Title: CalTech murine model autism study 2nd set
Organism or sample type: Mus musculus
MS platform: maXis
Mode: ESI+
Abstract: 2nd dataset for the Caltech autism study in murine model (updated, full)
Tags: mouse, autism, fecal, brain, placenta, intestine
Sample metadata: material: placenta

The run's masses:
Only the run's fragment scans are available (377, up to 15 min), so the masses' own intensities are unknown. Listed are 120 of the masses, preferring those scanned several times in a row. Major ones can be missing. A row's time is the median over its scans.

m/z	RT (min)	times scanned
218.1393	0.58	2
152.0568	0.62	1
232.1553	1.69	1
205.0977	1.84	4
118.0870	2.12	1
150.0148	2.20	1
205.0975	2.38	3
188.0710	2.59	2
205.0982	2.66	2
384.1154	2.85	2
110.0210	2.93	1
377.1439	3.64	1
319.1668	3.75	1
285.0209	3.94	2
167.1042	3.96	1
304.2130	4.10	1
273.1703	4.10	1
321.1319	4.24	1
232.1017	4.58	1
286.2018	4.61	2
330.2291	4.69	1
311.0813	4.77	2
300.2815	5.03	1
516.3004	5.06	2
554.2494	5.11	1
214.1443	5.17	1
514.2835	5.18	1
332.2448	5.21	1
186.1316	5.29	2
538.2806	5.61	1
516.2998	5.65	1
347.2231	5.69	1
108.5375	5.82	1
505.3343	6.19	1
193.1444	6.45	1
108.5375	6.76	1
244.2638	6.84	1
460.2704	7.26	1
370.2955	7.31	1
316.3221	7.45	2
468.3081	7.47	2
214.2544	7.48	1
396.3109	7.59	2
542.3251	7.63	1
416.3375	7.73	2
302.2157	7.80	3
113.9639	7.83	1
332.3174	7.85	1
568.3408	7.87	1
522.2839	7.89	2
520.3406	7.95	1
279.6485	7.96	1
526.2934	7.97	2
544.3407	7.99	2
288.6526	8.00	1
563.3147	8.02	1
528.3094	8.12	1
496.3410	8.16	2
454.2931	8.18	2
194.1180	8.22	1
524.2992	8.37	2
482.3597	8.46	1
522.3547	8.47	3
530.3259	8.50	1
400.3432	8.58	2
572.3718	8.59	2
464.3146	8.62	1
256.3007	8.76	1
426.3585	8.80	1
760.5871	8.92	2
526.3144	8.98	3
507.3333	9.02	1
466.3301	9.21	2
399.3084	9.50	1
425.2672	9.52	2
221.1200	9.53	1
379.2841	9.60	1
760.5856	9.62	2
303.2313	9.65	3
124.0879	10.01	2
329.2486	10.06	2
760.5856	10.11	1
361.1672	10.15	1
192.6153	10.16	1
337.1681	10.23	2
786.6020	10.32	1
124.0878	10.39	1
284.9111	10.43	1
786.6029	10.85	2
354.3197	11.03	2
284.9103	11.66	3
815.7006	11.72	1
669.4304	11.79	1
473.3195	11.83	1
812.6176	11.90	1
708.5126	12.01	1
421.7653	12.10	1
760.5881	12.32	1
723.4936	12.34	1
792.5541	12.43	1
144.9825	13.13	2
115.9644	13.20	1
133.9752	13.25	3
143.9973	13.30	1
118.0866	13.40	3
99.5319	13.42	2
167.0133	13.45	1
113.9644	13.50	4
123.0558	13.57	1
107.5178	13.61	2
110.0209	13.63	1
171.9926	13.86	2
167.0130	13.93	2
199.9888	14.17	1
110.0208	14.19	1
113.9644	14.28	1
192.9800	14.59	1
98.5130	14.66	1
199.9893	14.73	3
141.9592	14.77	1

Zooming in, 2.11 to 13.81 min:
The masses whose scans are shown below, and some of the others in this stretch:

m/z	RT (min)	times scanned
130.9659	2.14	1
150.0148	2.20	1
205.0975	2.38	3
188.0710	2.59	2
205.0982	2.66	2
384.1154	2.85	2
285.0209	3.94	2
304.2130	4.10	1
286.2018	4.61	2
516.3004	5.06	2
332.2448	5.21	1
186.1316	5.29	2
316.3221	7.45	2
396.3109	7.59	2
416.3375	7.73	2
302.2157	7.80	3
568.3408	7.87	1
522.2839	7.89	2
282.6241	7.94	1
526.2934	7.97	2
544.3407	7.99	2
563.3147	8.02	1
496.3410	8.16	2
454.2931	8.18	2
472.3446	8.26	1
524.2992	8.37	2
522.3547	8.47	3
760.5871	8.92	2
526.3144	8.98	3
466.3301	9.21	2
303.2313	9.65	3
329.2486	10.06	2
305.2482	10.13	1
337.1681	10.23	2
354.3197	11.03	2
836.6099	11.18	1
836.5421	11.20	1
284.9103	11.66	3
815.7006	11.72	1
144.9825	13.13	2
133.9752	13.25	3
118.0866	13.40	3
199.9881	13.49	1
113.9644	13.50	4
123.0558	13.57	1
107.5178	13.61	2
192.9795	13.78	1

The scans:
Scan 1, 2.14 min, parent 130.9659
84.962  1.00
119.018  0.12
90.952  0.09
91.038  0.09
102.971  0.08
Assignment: Losses from the precursor: CH2O2 to 84.962.

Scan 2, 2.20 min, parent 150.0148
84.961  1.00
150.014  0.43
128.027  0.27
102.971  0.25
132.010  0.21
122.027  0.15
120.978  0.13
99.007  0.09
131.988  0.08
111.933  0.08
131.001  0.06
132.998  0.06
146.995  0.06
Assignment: Likely inorganic or metal-containing ion.

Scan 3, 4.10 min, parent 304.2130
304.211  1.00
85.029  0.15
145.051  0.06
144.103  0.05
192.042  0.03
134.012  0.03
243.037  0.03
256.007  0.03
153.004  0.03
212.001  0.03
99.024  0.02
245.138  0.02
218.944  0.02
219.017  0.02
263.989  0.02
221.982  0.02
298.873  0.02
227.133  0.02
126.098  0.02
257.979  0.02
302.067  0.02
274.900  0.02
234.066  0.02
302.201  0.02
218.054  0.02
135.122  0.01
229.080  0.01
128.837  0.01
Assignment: CAR 8:0;O, C15H29NO5, [M+H]+; acylcarnitine by its class-specific fragments. Only the carbons, unsaturation and extra oxygens of the chain are known.
Peak assignments: m/z 85.029 C4H5O2+; m/z 144.103 C7H14NO2+; m/z 245.138 C12H21O5+; m/z 304.211 C15H30NO5+ precursor

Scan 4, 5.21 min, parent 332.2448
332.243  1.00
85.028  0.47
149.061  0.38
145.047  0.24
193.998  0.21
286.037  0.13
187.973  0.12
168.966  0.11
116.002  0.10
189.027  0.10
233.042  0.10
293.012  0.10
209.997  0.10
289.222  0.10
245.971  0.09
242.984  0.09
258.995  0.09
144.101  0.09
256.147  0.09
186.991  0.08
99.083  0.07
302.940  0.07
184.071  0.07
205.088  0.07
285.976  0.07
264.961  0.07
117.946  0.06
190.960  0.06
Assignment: Fragments are those of a acylcarnitine. Mass fits CAR 10:0;O, C17H33NO5, as [M+H]+.
Peak assignments: m/z 85.028 C4H5O2+; m/z 144.101 C7H14NO2+; m/z 149.061 C9H9O2+; m/z 332.243 C17H34NO5+ precursor

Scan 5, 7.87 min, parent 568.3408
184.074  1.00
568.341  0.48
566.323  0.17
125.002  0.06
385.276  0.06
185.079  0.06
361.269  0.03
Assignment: The ion is C30H51NO7P+. Class: Glycerophospholipids.
Peak assignments: m/z 184.074 C5H15NO4P+; m/z 385.276 C25H37O3+; m/z 568.341 C30H51NO7P+ precursor

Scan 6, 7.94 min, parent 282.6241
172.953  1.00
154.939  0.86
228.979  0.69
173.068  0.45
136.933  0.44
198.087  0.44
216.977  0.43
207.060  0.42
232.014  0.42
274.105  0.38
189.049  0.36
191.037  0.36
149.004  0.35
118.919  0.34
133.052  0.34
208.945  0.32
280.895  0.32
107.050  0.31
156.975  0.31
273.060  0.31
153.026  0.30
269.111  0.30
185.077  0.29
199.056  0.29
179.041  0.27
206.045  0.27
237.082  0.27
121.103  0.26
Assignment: No confident match or formula.

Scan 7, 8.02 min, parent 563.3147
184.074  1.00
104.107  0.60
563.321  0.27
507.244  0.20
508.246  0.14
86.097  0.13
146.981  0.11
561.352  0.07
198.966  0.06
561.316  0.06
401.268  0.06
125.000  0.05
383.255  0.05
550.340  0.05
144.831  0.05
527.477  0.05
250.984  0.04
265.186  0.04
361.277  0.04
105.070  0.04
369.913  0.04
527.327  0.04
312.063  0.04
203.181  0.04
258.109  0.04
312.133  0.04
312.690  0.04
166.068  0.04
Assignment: Small ions: 104.107 C5H14NO+, 86.097 C5H12N+.

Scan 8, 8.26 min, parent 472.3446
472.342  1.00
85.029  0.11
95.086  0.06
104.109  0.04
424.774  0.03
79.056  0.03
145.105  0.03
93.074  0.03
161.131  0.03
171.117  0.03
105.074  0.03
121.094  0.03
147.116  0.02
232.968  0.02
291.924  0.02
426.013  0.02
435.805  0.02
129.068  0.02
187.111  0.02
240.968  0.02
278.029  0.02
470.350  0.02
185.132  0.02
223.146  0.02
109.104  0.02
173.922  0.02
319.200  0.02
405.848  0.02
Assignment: Small ions: 95.086 C7H11+, 85.029 C4H5O2+.

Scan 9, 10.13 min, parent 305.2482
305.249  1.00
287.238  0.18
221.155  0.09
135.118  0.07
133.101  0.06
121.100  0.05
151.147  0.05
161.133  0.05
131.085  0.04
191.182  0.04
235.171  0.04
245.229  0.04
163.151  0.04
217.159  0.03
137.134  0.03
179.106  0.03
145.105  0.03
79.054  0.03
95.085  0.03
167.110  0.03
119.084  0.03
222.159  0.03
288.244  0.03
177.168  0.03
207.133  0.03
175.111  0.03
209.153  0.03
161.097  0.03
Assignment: The ion is C20H33O2+.
Peak assignments: m/z 79.054 C6H7+; m/z 95.085 C7H11+; m/z 131.085 C10H11+; m/z 133.101 C10H13+; m/z 135.118 C10H15+; m/z 137.134 C10H17+; m/z 151.147 C11H19+; m/z 161.097 C11H13O+; m/z 161.133 C12H17+; m/z 175.111 C12H15O+; m/z 179.106 C11H15O2+; m/z 209.153 C13H21O2+; m/z 217.159 C15H21O+; m/z 221.155 C14H21O2+; m/z 235.171 C15H23O2+; m/z 287.238 C20H31O+; m/z 288.244 C20H32O+•; m/z 305.249 C20H33O2+ precursor

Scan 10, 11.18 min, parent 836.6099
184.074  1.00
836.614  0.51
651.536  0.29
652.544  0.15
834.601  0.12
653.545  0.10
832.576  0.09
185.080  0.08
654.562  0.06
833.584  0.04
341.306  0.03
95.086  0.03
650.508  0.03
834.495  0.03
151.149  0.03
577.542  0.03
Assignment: Tentatively the lipid PC 40:6 (C48H84NO8P, [M+H]+). What was isolated is the M+2 isotope of that ion.

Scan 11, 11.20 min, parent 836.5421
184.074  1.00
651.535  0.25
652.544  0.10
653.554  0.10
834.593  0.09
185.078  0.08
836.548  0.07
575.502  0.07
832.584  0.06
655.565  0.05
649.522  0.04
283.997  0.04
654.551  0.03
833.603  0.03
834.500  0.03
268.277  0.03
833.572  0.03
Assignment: Likely formula C46H78NO10P ([M+H]+, ion C46H79NO10P+). Class: Glycerophospholipids.
Peak assignments: m/z 184.074 C5H15NO4P+; m/z 575.502 C37H67O4+; m/z 652.544 C39H75NO4P+; m/z 653.554 C43H73O4+; m/z 655.565 C43H75O4+; m/z 836.548 C46H79NO10P+ precursor

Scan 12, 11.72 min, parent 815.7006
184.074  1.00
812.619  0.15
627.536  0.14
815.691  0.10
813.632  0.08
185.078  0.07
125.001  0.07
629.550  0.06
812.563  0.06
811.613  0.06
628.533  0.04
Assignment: [M+H]+ of SM 42:1;O2, C47H95N2O6P (rule-based lipid annotation).
Peak assignments: m/z 125.001 C2H6O4P+; m/z 184.074 C5H15NO4P+

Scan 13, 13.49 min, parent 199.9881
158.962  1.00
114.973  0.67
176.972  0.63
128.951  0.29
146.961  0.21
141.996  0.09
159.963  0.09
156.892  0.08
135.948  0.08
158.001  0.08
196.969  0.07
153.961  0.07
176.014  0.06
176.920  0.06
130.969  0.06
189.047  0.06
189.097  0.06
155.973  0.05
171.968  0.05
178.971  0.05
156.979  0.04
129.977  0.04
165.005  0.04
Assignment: Likely inorganic or metal-containing ion.

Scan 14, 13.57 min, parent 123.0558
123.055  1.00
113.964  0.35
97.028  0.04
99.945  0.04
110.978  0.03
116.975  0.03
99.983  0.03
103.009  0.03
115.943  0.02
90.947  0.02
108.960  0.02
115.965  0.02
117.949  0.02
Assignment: Tentative composition C6H7N2O+.

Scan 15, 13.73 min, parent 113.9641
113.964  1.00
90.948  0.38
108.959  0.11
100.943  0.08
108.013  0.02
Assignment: Probably not a sample metabolite as such: iron adduct ion, FeC2H4NO+.

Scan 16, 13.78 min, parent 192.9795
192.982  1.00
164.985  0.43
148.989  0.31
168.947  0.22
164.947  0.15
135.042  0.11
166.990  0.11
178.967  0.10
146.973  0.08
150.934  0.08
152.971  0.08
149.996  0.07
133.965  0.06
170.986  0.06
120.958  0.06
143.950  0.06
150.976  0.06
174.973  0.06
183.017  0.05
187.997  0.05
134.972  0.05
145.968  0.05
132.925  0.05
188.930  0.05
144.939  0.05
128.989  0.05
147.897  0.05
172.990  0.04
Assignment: Likely inorganic or metal-containing ion. This scan alone may not settle the call.

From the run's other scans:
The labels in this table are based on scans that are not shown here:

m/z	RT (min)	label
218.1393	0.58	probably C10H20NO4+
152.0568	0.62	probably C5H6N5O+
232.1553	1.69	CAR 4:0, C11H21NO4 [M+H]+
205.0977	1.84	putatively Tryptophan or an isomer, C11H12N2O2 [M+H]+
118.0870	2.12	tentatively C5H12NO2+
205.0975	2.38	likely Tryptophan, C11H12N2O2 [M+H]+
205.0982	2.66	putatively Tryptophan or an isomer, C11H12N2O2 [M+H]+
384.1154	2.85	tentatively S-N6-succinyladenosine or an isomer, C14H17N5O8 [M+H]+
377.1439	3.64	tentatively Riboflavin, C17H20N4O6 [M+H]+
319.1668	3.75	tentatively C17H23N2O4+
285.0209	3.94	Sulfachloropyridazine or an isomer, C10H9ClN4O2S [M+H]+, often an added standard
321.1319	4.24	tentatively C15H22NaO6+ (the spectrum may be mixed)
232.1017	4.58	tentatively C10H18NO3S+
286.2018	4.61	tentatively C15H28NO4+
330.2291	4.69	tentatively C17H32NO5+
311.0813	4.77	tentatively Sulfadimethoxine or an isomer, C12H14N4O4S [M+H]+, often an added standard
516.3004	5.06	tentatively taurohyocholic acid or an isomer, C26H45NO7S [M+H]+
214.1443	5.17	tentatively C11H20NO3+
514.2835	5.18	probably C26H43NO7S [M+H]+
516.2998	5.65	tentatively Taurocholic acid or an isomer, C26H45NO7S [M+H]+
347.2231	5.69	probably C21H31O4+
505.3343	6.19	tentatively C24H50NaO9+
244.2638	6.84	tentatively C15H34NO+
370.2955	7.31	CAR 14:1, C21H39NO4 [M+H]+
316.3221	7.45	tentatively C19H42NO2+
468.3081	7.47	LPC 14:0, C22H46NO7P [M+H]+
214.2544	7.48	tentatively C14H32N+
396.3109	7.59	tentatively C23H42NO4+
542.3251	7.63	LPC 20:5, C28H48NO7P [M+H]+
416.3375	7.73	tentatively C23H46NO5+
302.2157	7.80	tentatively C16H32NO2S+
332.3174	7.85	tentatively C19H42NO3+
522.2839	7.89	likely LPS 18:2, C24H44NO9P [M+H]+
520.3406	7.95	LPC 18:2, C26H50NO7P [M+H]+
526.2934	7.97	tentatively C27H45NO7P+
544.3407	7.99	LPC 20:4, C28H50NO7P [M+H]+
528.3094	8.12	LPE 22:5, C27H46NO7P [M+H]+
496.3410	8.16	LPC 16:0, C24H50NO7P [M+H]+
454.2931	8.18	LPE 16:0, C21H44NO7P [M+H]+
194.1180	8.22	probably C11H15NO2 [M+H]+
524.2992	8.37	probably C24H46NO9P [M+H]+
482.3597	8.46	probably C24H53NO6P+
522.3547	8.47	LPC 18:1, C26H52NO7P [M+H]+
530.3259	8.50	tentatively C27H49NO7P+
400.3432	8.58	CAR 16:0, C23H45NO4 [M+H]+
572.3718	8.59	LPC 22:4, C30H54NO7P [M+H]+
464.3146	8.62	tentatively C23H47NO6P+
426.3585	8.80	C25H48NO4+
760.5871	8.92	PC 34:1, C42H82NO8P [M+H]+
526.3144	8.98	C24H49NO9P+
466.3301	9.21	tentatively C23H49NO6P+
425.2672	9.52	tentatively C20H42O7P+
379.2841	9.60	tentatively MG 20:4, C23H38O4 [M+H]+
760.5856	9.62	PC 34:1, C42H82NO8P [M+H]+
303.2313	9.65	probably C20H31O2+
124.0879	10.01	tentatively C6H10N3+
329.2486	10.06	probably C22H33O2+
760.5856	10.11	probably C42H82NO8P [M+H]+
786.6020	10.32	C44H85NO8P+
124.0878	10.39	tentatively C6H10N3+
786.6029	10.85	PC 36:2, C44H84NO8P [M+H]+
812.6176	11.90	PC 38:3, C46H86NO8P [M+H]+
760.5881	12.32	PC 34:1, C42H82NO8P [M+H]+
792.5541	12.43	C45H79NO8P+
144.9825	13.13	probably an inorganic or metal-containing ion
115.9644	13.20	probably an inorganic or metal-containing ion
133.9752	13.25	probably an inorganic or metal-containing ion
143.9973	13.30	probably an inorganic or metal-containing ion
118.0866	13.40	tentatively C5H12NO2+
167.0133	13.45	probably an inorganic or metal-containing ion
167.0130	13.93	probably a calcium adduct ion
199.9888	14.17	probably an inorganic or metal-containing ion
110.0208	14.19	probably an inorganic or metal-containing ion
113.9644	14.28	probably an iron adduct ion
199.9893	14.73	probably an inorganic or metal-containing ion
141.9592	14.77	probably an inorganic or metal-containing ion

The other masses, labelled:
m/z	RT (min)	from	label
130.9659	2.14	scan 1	no label
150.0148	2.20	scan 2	probably an inorganic or metal-containing ion
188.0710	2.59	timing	probably [M+H-NH3]+ of the molecule that gives 205.0982 (putatively Tryptophan or an isomer)
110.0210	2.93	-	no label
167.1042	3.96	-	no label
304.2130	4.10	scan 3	CAR 8:0;O, C15H29NO5 [M+H]+
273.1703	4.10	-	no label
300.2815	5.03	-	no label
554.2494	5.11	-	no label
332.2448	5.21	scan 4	CAR 10:0;O, C17H33NO5 [M+H]+
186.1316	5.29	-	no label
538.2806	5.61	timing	probably [M+Na]+ of the molecule that gives 516.2998 (tentatively Taurocholic acid or an isomer)
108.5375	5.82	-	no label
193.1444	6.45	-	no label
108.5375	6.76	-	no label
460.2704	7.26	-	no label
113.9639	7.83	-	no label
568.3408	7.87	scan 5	C30H51NO7P+
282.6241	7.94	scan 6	no label
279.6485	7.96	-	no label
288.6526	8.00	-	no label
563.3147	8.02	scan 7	no label
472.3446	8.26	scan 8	no label
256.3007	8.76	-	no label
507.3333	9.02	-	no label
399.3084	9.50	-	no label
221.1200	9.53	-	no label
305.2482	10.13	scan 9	C20H33O2+
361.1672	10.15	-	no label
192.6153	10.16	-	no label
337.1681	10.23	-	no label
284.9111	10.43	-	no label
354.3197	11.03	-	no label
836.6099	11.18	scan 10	perhaps an isotope peak of C48H85NO8P+
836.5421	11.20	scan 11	probably C46H78NO10P [M+H]+
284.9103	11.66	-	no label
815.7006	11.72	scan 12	SM 42:1;O2, C47H95N2O6P [M+H]+
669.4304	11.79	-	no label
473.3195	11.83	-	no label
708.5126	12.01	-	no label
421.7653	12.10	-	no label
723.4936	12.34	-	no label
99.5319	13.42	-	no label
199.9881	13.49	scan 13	probably an inorganic or metal-containing ion
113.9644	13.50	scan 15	probably an iron adduct ion
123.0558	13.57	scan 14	tentatively C6H7N2O+
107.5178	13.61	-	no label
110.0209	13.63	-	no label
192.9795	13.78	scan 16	probably an inorganic or metal-containing ion
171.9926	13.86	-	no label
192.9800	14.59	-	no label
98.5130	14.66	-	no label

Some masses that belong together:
- At 2.66 min, 2 masses probably come from one molecule, putatively Tryptophan or an isomer (C11H12N2O2): 205.0982 [M+H]+ and 188.0710 [M+H-NH3]+.
- At 5.65 min, 2 masses probably come from one molecule, tentatively Taurocholic acid or an isomer (C26H45NO7S): 516.2998 [M+H]+ and 538.2806 [M+Na]+.